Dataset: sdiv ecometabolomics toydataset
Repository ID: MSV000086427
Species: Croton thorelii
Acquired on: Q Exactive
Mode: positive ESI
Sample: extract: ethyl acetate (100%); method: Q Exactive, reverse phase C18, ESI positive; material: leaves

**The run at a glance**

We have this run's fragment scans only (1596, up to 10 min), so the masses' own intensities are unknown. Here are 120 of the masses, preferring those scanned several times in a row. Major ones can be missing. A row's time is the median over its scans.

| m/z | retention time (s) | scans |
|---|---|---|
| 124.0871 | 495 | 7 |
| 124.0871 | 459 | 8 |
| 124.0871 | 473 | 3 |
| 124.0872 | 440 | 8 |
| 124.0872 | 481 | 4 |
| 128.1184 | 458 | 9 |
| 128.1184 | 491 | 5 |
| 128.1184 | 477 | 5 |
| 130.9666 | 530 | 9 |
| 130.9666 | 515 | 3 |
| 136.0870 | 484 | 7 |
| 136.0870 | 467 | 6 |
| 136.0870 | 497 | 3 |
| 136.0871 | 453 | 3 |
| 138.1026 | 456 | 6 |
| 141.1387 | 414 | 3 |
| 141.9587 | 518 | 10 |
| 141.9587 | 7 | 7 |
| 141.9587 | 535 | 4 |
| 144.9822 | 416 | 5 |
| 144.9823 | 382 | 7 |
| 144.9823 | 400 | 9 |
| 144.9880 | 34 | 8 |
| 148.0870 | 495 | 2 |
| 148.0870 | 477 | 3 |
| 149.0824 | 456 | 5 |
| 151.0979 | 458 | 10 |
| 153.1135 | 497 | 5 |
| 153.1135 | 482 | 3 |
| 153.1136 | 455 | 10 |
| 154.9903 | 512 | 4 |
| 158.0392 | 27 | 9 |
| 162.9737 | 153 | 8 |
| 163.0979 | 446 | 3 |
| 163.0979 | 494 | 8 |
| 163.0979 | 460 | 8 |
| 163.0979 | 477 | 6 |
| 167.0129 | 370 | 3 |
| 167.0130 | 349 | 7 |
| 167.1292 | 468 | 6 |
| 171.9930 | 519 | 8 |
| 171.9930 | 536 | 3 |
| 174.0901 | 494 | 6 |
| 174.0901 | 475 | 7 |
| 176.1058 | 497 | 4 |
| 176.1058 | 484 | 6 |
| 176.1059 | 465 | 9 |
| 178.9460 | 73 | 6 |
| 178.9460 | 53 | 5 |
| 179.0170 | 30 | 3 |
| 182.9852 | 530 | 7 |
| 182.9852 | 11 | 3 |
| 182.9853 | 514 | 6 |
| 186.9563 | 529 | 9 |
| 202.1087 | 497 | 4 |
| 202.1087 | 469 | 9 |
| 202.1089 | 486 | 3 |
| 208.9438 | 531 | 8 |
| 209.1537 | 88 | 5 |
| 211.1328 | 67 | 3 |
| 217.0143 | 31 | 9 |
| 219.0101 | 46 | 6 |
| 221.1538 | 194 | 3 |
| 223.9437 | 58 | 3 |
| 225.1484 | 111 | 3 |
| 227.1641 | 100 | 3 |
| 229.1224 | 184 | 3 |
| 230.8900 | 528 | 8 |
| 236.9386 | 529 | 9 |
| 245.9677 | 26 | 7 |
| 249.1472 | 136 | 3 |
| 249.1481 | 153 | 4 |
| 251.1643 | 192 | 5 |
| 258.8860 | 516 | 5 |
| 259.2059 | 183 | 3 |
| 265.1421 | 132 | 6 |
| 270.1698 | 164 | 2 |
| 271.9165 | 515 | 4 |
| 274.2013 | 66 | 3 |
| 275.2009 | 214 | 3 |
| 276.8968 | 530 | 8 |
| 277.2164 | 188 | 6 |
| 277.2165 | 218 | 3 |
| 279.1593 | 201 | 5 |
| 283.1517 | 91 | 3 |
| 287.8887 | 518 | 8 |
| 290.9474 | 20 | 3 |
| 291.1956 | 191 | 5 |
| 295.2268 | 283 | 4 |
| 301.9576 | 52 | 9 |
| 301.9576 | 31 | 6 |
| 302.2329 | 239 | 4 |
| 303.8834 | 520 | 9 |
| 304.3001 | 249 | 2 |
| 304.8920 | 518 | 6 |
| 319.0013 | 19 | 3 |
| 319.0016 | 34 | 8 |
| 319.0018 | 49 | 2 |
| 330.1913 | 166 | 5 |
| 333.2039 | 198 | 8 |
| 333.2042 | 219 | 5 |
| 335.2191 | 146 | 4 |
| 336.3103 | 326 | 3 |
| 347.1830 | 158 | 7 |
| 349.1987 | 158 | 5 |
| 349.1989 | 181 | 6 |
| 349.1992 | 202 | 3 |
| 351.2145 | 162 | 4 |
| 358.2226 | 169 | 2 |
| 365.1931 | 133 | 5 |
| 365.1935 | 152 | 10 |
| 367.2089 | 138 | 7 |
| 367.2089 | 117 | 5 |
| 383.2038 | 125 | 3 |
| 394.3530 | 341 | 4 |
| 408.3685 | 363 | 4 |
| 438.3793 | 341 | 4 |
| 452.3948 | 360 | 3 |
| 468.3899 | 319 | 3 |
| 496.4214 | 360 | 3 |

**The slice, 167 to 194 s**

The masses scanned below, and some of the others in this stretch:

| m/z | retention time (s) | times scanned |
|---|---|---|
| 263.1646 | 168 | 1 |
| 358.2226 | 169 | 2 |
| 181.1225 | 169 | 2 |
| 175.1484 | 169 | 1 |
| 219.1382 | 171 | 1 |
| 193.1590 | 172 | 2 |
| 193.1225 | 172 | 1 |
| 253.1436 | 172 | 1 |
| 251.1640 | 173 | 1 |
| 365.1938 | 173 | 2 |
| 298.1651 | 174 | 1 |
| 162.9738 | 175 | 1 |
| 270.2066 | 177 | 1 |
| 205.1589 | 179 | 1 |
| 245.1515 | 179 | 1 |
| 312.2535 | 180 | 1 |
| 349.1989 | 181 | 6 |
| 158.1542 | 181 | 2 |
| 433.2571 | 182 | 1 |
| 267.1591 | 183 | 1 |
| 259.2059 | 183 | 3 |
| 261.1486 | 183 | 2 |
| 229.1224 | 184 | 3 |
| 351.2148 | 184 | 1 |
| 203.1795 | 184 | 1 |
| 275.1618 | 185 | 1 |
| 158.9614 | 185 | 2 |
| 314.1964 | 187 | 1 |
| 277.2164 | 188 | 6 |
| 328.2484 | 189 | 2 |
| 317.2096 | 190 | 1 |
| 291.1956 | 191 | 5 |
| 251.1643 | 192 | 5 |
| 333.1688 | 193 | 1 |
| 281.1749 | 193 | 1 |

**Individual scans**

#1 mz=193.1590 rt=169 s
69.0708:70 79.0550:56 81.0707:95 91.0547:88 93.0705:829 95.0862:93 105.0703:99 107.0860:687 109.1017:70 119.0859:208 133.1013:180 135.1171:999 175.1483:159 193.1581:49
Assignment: C13H21O+; most likely C13H20O as [M+H]+. No structure assigned.
Peak assignments: 193.1581 = precursor | 175.1483 = C13H19+ loss of H2O | 135.1171 = C10H15+ loss of C3H6O | 133.1013 = C10H13+ loss of C3H8O | 119.0859 = C9H11+ loss of C4H10O | 109.1017 = C8H13+ loss of C5H8O | 107.0860 = C8H11+ loss of C5H10O | 105.0703 = C8H9+ loss of C5H12O | 95.0862 = C7H11+ loss of C6H10O | 93.0705 = C7H9+ loss of C6H12O | 91.0547 = C7H7+ loss of C6H14O | 81.0707 = C6H9+ loss of C7H12O | 79.0550 = C6H7+ loss of C7H14O | 69.0708 = C5H9+ loss of C8H12O
Possible structures for C13H20O [M+H]+ (probability): Ionone, CC(=O)C=CC1C(C)=CCCC1(C)C: 0.09 | 1-(3-methyl-6-prop-1-en-2-ylcyclohex-2-en-1-yl)propan-2-one, C=C(C)C1CCC(C)=CC1CC(C)=O: 0.05 | pseudoionone, CC(=O)C=CC=C(C)CCC=C(C)C: 0.04 | none of these: 0.82

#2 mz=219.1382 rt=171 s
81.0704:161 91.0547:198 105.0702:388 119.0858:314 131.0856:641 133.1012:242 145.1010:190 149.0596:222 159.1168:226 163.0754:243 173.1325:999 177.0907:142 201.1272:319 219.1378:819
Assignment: The ion is C14H19O2+.
Peak assignments: 219.1378 = precursor | 201.1272 = C14H17O+ loss of H2O | 177.0907 = C11H13O2+ loss of C3H6 | 173.1325 = C13H17+ loss of CH2O2 | 163.0754 = C10H11O2+ loss of C4H8 | 159.1168 = C12H15+ loss of C2H4O2 | 149.0596 = C9H9O2+ loss of C5H10 | 145.1010 = C11H13+ loss of C3H6O2 | 133.1012 = C10H13+ loss of C4H6O2 | 131.0856 = C10H11+ loss of C4H8O2 | 119.0858 = C9H11+ loss of C5H8O2 | 105.0702 = C8H9+ loss of C6H10O2 | 91.0547 = C7H7+ loss of C7H12O2 | 81.0704 = C6H9+ loss of C8H10O2

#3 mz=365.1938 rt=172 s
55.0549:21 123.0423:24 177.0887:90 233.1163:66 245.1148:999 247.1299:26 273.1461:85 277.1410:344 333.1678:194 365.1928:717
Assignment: C18H30NaO6+; most likely C18H30O6 as [M+Na]+. No structure assigned. A better scan would help confirm this.
Peak assignments: 365.1928 = precursor | 333.1678 = C17H26NaO5+ loss of CH4O | 277.1410 = C14H22NaO4+ loss of C4H8O2 | 273.1461 = C15H22NaO3+ loss of C3H8O3 | 245.1148 = C13H18NaO3+ loss of C5H12O3 | 233.1163 = C12H18NaO3+ loss of C6H12O3 | 177.0887 = C9H14NaO2+ loss of C9H16O4

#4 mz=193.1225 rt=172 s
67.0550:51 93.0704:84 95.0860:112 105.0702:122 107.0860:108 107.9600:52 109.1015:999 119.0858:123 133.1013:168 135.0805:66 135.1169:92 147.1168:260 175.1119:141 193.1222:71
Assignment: The ion is C12H17O2+.
Peak assignments: 193.1222 = precursor | 175.1119 = C12H15O+ loss of H2O | 147.1168 = C11H15+ loss of CH2O2 | 135.1169 = C10H15+ loss of C2H2O2 | 135.0805 = C9H11O+ loss of C3H6O | 133.1013 = C10H13+ loss of C2H4O2 | 119.0858 = C9H11+ loss of C3H6O2 | 109.1015 = C8H13+ loss of C4H4O2 | 107.0860 = C8H11+ loss of C4H6O2 | 105.0702 = C8H9+ loss of C4H8O2 | 95.0860 = C7H11+ loss of C5H6O2 | 93.0704 = C7H9+ loss of C5H8O2 | 67.0550 = C5H7+ loss of C7H10O2

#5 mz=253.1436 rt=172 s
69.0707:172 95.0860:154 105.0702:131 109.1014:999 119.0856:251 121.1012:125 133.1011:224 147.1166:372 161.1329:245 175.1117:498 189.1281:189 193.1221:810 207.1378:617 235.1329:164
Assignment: C14H21O4+; most likely C14H20O4 as [M+H]+. No structure assigned.
Peak assignments: 235.1329 = C14H19O3+ loss of H2O | 207.1378 = C13H19O2+ loss of CH2O2 | 193.1221 = C12H17O2+ loss of C2H4O2 | 189.1281 = C13H17O+ loss of CH2O2 + H2O | 175.1117 = C12H15O+ loss of C2H6O3 | 161.1329 = C12H17+ loss of C2H4O4 | 147.1166 = C11H15+ loss of C3H6O4 | 133.1011 = C10H13+ loss of C4H8O4 | 121.1012 = C9H13+ loss of C5H8O4 | 119.0856 = C9H11+ loss of C5H10O4 | 109.1014 = C8H13+ loss of C6H8O4 | 105.0702 = C8H9+ loss of C6H12O4 | 95.0860 = C7H11+ loss of C7H10O4 | 69.0707 = C5H9+ loss of C9H12O4

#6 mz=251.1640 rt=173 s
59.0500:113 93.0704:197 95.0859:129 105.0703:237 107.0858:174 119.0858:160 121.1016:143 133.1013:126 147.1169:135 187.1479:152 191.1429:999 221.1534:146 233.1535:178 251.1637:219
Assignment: The ion is C15H23O3+.
Peak assignments: 251.1637 = precursor | 233.1535 = C15H21O2+ loss of H2O | 221.1534 = C14H21O2+ loss of CH2O | 191.1429 = C13H19O+ loss of C2H4O2 | 187.1479 = C14H19+ loss of CH2O2 + H2O | 147.1169 = C11H15+ loss of C4H8O3 | 133.1013 = C10H13+ loss of C5H10O3 | 121.1016 = C9H13+ loss of C6H10O3 | 119.0858 = C9H11+ loss of C6H12O3 | 107.0858 = C8H11+ loss of C7H12O3 | 105.0703 = C8H9+ loss of C7H14O3 | 95.0859 = C7H11+ loss of C8H12O3 | 93.0704 = C7H9+ loss of C8H14O3 | 59.0500 = C3H7O+ loss of C12H16O2

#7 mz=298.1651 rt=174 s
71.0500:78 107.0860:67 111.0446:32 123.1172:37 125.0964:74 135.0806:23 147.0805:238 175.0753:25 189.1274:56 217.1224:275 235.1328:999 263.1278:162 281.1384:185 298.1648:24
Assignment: C15H24NO5+; most likely C15H20O5 as [M+NH4]+. No structure assigned.
Peak assignments: 298.1648 = precursor | 281.1384 = C15H21O5+ loss of NH3 | 263.1278 = C15H19O4+ loss of H2O + NH3 | 235.1328 = C14H19O3+ loss of CH5NO2 | 217.1224 = C14H17O2+ | 189.1274 = C13H17O+ loss of C2H7NO4 | 147.0805 = C10H11O+ loss of C5H13NO4 | 125.0964 = C8H13O+ loss of C7H11NO4 | 107.0860 = C8H11+ loss of C7H13NO5 | 71.0500 = C4H7O+

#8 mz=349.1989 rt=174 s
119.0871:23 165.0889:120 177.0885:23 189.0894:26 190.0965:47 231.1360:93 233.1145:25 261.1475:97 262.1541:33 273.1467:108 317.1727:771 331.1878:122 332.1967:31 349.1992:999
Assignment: C18H30NaO5+; most likely C18H30O5 as [M+Na]+. No structure assigned.
Peak assignments: 349.1992 = precursor | 331.1878 = C18H28NaO4+ loss of H2O | 317.1727 = C17H26NaO4+ loss of CH4O | 273.1467 = C15H22NaO3+ loss of C3H8O2 | 261.1475 = C14H22NaO3+ loss of C4H8O2 | 231.1360 = C13H20NaO2+ loss of C5H10O3 | 165.0889 = C8H14NaO2+ loss of C10H16O3

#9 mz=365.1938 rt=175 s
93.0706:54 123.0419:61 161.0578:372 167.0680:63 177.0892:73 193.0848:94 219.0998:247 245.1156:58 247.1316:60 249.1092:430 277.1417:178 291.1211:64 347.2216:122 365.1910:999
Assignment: By mass alone: 93.0706 C7H9+.

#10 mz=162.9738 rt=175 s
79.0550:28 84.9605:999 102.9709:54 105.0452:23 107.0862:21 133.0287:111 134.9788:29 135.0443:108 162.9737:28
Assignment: Reads as calcium adduct ion (CaC3H7O3S+).

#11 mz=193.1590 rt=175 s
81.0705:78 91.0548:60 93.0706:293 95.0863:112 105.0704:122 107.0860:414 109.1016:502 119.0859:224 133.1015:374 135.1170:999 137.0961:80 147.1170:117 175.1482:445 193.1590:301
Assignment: The ion is C13H21O+.
Peak assignments: 193.1590 = precursor | 175.1482 = C13H19+ loss of H2O | 147.1170 = C11H15+ loss of C2H6O | 137.0961 = C9H13O+ loss of C4H8 | 135.1170 = C10H15+ loss of C3H6O | 133.1015 = C10H13+ loss of C3H8O | 119.0859 = C9H11+ loss of C4H10O | 109.1016 = C8H13+ loss of C5H8O | 107.0860 = C8H11+ loss of C5H10O | 105.0704 = C8H9+ loss of C5H12O | 95.0863 = C7H11+ loss of C6H10O | 93.0706 = C7H9+ loss of C6H12O | 91.0548 = C7H7+ loss of C6H14O | 81.0705 = C6H9+ loss of C7H12O

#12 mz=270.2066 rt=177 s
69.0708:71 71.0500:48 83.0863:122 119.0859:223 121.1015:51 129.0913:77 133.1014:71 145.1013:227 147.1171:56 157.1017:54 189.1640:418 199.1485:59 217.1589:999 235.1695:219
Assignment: Level 3: related to the [M+NH4]+ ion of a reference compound, C=CC(C)(O)CCC=C(C)C1CC=C(C)C(=O)O1, with +H2 (+2.0157 Da). Ion C15H28NO3+, neutral C15H24O3. Treat the relationship as a lead only.
Peak assignments: 235.1695 = C15H23O2+ loss of H2O + NH3 | 217.1589 = C15H21O+ loss of 2 H2O + NH3 | 199.1485 = C15H19+ | 189.1640 = C14H21+ | 157.1017 = C12H13+ | 147.1171 = C11H15+ | 145.1013 = C11H13+ | 133.1014 = C10H13+ | 129.0913 = C7H13O2+ loss of C8H15NO | 121.1015 = C9H13+ loss of C6H15NO3 | 119.0859 = C9H11+ | 83.0863 = C6H11+ loss of C9H17NO3

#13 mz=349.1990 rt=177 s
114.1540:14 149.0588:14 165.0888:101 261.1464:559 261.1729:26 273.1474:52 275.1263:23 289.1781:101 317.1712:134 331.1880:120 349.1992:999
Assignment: C18H30NaO5+; most likely C18H30O5 as [M+Na]+. No structure assigned.
Peak assignments: 349.1992 = precursor | 331.1880 = C18H28NaO4+ loss of H2O | 289.1781 = C16H26NaO3+ loss of C2H4O2 | 275.1263 = C14H20NaO4+ loss of C4H10O | 273.1474 = C15H22NaO3+ loss of C3H8O2 | 261.1464 = C14H22NaO3+ loss of C4H8O2 | 165.0888 = C8H14NaO2+ loss of C10H16O3

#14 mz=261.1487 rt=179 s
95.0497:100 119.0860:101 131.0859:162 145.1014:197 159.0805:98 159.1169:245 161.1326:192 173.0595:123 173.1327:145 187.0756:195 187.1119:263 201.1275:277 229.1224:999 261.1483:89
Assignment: The ion is C16H21O3+.
Peak assignments: 261.1483 = precursor | 229.1224 = C15H17O2+ loss of CH4O | 201.1275 = C14H17O+ loss of C2H4O2 | 187.1119 = C13H15O+ loss of C3H6O2 | 187.0756 = C12H11O2+ loss of C4H10O | 173.1327 = C13H17+ loss of C3H4O3 | 173.0595 = C11H9O2+ loss of C5H12O | 161.1326 = C12H17+ loss of C4H4O3 | 159.1169 = C12H15+ loss of C4H6O3 | 159.0805 = C11H11O+ loss of C5H10O2 | 145.1014 = C11H13+ loss of C5H8O3 | 131.0859 = C10H11+ loss of C6H10O3 | 119.0860 = C9H11+ loss of C7H10O3 | 95.0497 = C6H7O+ loss of C10H14O2

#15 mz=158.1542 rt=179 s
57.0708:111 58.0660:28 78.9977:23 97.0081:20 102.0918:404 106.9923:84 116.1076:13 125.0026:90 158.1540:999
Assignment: C9H20NO+; most likely C9H19NO as [M+H]+. No structure assigned.
Peak assignments: 158.1540 = precursor | 102.0918 = C5H12NO+ loss of C4H8 | 58.0660 = C3H8N+ loss of C6H12O | 57.0708 = C4H9+ loss of C5H11NO

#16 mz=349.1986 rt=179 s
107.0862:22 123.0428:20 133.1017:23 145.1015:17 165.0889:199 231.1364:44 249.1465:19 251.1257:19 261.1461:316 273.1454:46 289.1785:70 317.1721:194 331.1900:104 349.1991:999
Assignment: C18H30NaO5+; most likely C18H30O5 as [M+Na]+. No structure assigned.
Peak assignments: 349.1991 = precursor | 331.1900 = C18H28NaO4+ loss of H2O | 317.1721 = C17H26NaO4+ loss of CH4O | 289.1785 = C16H26NaO3+ loss of C2H4O2 | 261.1461 = C14H22NaO3+ loss of C4H8O2 | 251.1257 = C12H20NaO4+ loss of C6H10O | 249.1465 = C13H22NaO3+ loss of C5H8O2 | 231.1364 = C13H20NaO2+ loss of C5H10O3 | 165.0889 = C8H14NaO2+ loss of C10H16O3 | 145.1015 = C11H13+ | 133.1017 = C10H13+ | 123.0428 = C5H8NaO2+ | 107.0862 = C8H11+

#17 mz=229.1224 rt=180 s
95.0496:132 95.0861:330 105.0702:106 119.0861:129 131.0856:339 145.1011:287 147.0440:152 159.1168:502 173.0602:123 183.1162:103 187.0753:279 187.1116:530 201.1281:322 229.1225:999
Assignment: The ion is C15H17O2+.
Peak assignments: 229.1225 = precursor | 201.1281 = C14H17O+ loss of CO | 187.1116 = C13H15O+ loss of C2H2O | 187.0753 = C12H11O2+ loss of C3H6 | 173.0602 = C11H9O2+ loss of C4H8 | 159.1168 = C12H15+ loss of C3H2O2 | 147.0440 = C9H7O2+ loss of C6H10 | 145.1011 = C11H13+ loss of C4H4O2 | 131.0856 = C10H11+ loss of C5H6O2 | 119.0861 = C9H11+ loss of C6H6O2 | 105.0702 = C8H9+ loss of C7H8O2 | 95.0861 = C7H11+ loss of C8H6O2 | 95.0496 = C6H7O+ loss of C9H10O

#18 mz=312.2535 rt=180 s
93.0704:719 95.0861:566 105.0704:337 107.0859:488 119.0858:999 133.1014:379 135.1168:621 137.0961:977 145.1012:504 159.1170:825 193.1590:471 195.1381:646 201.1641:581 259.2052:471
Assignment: Best ion formula, uncertain: C18H34NO3+.
Peak assignments: 201.1641 = C15H21+ | 195.1381 = C12H19O2+ loss of C6H15NO | 193.1590 = C13H21O+ loss of C5H13NO2 | 159.1170 = C12H15+ | 145.1012 = C11H13+ | 137.0961 = C9H13O+ loss of C9H21NO2 | 135.1168 = C10H15+ loss of C8H19NO3 | 133.1014 = C10H13+ | 119.0858 = C9H11+ | 107.0859 = C8H11+ | 105.0704 = C8H9+ | 95.0861 = C7H11+ | 93.0704 = C7H9+

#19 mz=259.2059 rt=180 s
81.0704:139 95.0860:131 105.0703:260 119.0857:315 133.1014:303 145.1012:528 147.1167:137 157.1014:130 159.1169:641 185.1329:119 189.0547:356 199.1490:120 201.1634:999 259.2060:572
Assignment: The ion is C18H27O+.
Peak assignments: 259.2060 = precursor | 201.1634 = C15H21+ loss of C3H6O | 199.1490 = C15H19+ loss of C3H8O | 185.1329 = C14H17+ loss of C4H10O | 159.1169 = C12H15+ loss of C6H12O | 157.1014 = C12H13+ loss of C6H14O | 147.1167 = C11H15+ loss of C7H12O | 145.1012 = C11H13+ loss of C7H14O | 133.1014 = C10H13+ loss of C8H14O | 119.0857 = C9H11+ loss of C9H16O | 105.0703 = C8H9+ loss of C10H18O | 95.0860 = C7H11+ loss of C11H16O | 81.0704 = C6H9+ loss of C12H18O

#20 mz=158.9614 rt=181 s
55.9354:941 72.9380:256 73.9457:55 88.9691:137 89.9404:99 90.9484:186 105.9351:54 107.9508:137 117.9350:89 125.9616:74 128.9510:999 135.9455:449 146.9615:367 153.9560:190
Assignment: Reads as salt cluster ion.

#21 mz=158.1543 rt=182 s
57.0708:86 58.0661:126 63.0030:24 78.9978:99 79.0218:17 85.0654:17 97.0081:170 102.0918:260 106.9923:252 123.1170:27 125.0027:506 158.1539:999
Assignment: Best ion formula, uncertain: C9H20NO+. A better scan would help confirm this.

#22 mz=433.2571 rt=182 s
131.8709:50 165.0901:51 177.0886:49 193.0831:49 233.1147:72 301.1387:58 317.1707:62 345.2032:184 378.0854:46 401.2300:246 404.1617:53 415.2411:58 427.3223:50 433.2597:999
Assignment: Best ion formula, uncertain: C23H38NaO6+.

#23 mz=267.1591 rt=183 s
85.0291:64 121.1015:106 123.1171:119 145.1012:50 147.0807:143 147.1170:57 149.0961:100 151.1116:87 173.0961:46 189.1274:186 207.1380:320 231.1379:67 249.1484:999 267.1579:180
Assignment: C15H23O4+; most likely C15H22O4 as [M+H]+. No structure assigned.
Peak assignments: 267.1579 = precursor | 249.1484 = C15H21O3+ loss of H2O | 231.1379 = C15H19O2+ loss of 2 H2O | 207.1380 = C13H19O2+ loss of C2H4O2 | 189.1274 = C13H17O+ loss of C2H6O3 | 173.0961 = C12H13O+ | 151.1116 = C10H15O+ loss of C5H8O3 | 149.0961 = C10H13O+ loss of C5H10O3 | 147.1170 = C11H15+ loss of C4H8O4 | 147.0807 = C10H11O+ loss of C5H12O3 | 145.1012 = C11H13+ loss of C4H10O4 | 123.1171 = C9H15+ loss of C6H8O4 | 121.1015 = C9H13+ loss of C6H10O4 | 85.0291 = C4H5O2+ loss of C11H18O2

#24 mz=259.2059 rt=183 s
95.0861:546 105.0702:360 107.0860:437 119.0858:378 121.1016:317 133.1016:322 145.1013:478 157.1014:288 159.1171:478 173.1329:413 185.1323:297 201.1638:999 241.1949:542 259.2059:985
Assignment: The ion is C18H27O+.
Peak assignments: 259.2059 = precursor | 241.1949 = C18H25+ loss of H2O | 201.1638 = C15H21+ loss of C3H6O | 185.1323 = C14H17+ loss of C4H10O | 173.1329 = C13H17+ loss of C5H10O | 159.1171 = C12H15+ loss of C6H12O | 157.1014 = C12H13+ loss of C6H14O | 145.1013 = C11H13+ loss of C7H14O | 133.1016 = C10H13+ loss of C8H14O | 121.1016 = C9H13+ loss of C9H14O | 119.0858 = C9H11+ loss of C9H16O | 107.0860 = C8H11+ loss of C10H16O | 105.0702 = C8H9+ loss of C10H18O | 95.0861 = C7H11+ loss of C11H16O

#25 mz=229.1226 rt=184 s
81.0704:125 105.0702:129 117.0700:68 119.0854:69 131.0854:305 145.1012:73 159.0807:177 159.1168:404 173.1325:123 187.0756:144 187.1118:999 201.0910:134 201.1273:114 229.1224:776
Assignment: The ion is C15H17O2+.
Peak assignments: 229.1224 = precursor | 201.1273 = C14H17O+ loss of CO | 201.0910 = C13H13O2+ loss of C2H4 | 187.1118 = C13H15O+ loss of C2H2O | 187.0756 = C12H11O2+ loss of C3H6 | 173.1325 = C13H17+ loss of C2O2 | 159.1168 = C12H15+ loss of C3H2O2 | 159.0807 = C11H11O+ loss of C4H6O | 145.1012 = C11H13+ loss of C4H4O2 | 131.0854 = C10H11+ loss of C5H6O2 | 119.0854 = C9H11+ loss of C6H6O2 | 117.0700 = C9H9+ loss of C6H8O2 | 105.0702 = C8H9+ loss of C7H8O2 | 81.0704 = C6H9+ loss of C9H8O2

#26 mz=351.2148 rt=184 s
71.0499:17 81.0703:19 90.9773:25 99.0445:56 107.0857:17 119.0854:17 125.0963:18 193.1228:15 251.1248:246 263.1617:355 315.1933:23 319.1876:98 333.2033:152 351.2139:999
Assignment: Best ion formula, uncertain: C18H32NaO5+. Another ion of the same compound would help confirm this.

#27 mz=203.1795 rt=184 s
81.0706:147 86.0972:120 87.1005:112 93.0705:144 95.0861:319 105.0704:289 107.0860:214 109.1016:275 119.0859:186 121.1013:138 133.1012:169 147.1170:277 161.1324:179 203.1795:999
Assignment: Neutral losses: C3H6 to 161.1324, C4H8 to 147.1170. By mass alone: 161.1324 C12H17+, 147.1170 C11H15+, 133.1012 C10H13+, 121.1013 C9H13+, 119.0859 C9H11+, 109.1016 C8H13+, 107.0860 C8H11+, 105.0704 C8H9+, 95.0861 C7H11+, 93.0705 C7H9+, 81.0706 C6H9+.

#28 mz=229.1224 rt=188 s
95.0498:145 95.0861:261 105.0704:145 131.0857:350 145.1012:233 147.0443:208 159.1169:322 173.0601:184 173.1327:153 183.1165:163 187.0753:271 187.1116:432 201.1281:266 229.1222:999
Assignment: The ion is C15H17O2+.
Peak assignments: 229.1222 = precursor | 201.1281 = C14H17O+ loss of CO | 187.1116 = C13H15O+ loss of C2H2O | 187.0753 = C12H11O2+ loss of C3H6 | 183.1165 = C14H15+ loss of CH2O2 | 173.1327 = C13H17+ loss of C2O2 | 173.0601 = C11H9O2+ loss of C4H8 | 159.1169 = C12H15+ loss of C3H2O2 | 147.0443 = C9H7O2+ loss of C6H10 | 145.1012 = C11H13+ loss of C4H4O2 | 131.0857 = C10H11+ loss of C5H6O2 | 105.0704 = C8H9+ loss of C7H8O2 | 95.0861 = C7H11+ loss of C8H6O2 | 95.0498 = C6H7O+ loss of C9H10O

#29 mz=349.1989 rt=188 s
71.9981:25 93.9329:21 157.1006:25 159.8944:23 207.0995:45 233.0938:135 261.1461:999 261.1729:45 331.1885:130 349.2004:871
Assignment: C18H30NaO5+; most likely C18H30O5 as [M+Na]+. No structure assigned.
Peak assignments: 349.2004 = precursor | 331.1885 = C18H28NaO4+ loss of H2O | 261.1461 = C14H22NaO3+ loss of C4H8O2 | 207.0995 = C10H16NaO3+ loss of C8H14O2

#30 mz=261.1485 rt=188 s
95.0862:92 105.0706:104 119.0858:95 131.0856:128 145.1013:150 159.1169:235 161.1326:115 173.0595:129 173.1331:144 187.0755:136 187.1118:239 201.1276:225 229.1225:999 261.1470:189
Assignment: Level 3: related to the [M+H-2H2O]+ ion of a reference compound, C=C1C(=O)OC2C1CCC(C)C(CCC(=O)O)C2(C)O, with +CH2 (+14.0157 Da). Ion formula C16H21O3+. The scaffold is a hypothesis.
Peak assignments: 261.1470 = precursor | 229.1225 = C15H17O2+ loss of CH4O | 201.1276 = C14H17O+ loss of C2H4O2 | 187.1118 = C13H15O+ loss of C3H6O2 | 187.0755 = C12H11O2+ loss of C4H10O | 173.1331 = C13H17+ loss of C3H4O3 | 173.0595 = C11H9O2+ loss of C5H12O | 159.1169 = C12H15+ loss of C4H6O3 | 145.1013 = C11H13+ loss of C5H8O3 | 131.0856 = C10H11+ loss of C6H10O3 | 119.0858 = C9H11+ loss of C7H10O3 | 105.0706 = C8H9+ loss of C8H12O3 | 95.0862 = C7H11+ loss of C9H10O3

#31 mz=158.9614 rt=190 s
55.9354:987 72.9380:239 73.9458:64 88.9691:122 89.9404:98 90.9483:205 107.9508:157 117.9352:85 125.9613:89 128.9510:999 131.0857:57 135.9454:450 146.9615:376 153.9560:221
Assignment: Reads as salt cluster ion.

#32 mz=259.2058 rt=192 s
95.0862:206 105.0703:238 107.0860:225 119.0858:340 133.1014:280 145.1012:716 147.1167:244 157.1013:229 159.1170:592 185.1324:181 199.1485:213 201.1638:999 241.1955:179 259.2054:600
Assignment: The ion is C18H27O+.
Peak assignments: 259.2054 = precursor | 241.1955 = C18H25+ loss of H2O | 201.1638 = C15H21+ loss of C3H6O | 199.1485 = C15H19+ loss of C3H8O | 185.1324 = C14H17+ loss of C4H10O | 159.1170 = C12H15+ loss of C6H12O | 157.1013 = C12H13+ loss of C6H14O | 147.1167 = C11H15+ loss of C7H12O | 145.1012 = C11H13+ loss of C7H14O | 133.1014 = C10H13+ loss of C8H14O | 119.0858 = C9H11+ loss of C9H16O | 107.0860 = C8H11+ loss of C10H16O | 105.0703 = C8H9+ loss of C10H18O | 95.0862 = C7H11+ loss of C11H16O

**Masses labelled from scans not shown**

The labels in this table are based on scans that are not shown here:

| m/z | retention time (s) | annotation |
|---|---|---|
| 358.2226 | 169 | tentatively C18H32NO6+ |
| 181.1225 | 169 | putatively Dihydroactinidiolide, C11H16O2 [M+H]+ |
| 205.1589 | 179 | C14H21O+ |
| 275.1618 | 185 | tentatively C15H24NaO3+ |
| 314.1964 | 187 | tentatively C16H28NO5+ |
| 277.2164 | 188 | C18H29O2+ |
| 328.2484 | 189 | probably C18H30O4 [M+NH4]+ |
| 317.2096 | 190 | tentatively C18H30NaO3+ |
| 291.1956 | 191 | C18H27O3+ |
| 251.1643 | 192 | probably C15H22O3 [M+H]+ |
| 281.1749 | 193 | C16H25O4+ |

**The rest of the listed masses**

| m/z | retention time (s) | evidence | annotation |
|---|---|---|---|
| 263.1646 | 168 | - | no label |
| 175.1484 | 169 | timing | probably [M+H-H2O]+ of the molecule that gives 193.1590 (C13H20O) |
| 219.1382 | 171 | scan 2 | C14H19O2+ |
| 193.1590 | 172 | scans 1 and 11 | probably C13H20O [M+H]+ |
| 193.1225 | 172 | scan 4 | C12H17O2+ |
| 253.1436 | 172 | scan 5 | probably C14H20O4 [M+H]+ |
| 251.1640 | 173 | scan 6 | C15H23O3+ |
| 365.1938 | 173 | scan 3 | probably C18H30O6 [M+Na]+ |
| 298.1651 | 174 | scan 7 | probably C15H20O5 [M+NH4]+ |
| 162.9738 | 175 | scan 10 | probably a calcium adduct ion |
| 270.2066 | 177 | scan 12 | probably C15H24O3 [M+NH4]+ |
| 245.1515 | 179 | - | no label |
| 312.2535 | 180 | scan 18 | tentatively C18H34NO3+ |
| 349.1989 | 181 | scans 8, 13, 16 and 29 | probably C18H30O5 [M+Na]+ |
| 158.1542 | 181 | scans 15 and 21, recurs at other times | probably C9H19NO [M+H]+ (perhaps background, or a peak's tail) |
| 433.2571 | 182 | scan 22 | tentatively C23H38NaO6+ |
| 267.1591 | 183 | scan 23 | probably C15H22O4 [M+H]+ |
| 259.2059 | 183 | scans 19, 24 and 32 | C18H27O+ |
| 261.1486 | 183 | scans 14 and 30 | C16H21O3+ |
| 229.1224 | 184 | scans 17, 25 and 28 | C15H17O2+ |
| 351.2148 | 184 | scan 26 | tentatively C18H32NaO5+ |
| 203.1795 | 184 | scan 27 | no label |
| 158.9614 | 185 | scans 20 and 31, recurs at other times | probably a salt cluster ion (perhaps background, or a peak's tail) |
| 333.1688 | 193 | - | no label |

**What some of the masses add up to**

- At 172 s, 2 masses probably come from one molecule, C13H20O: 193.1590 [M+H]+ and 175.1484 [M+H-H2O]+.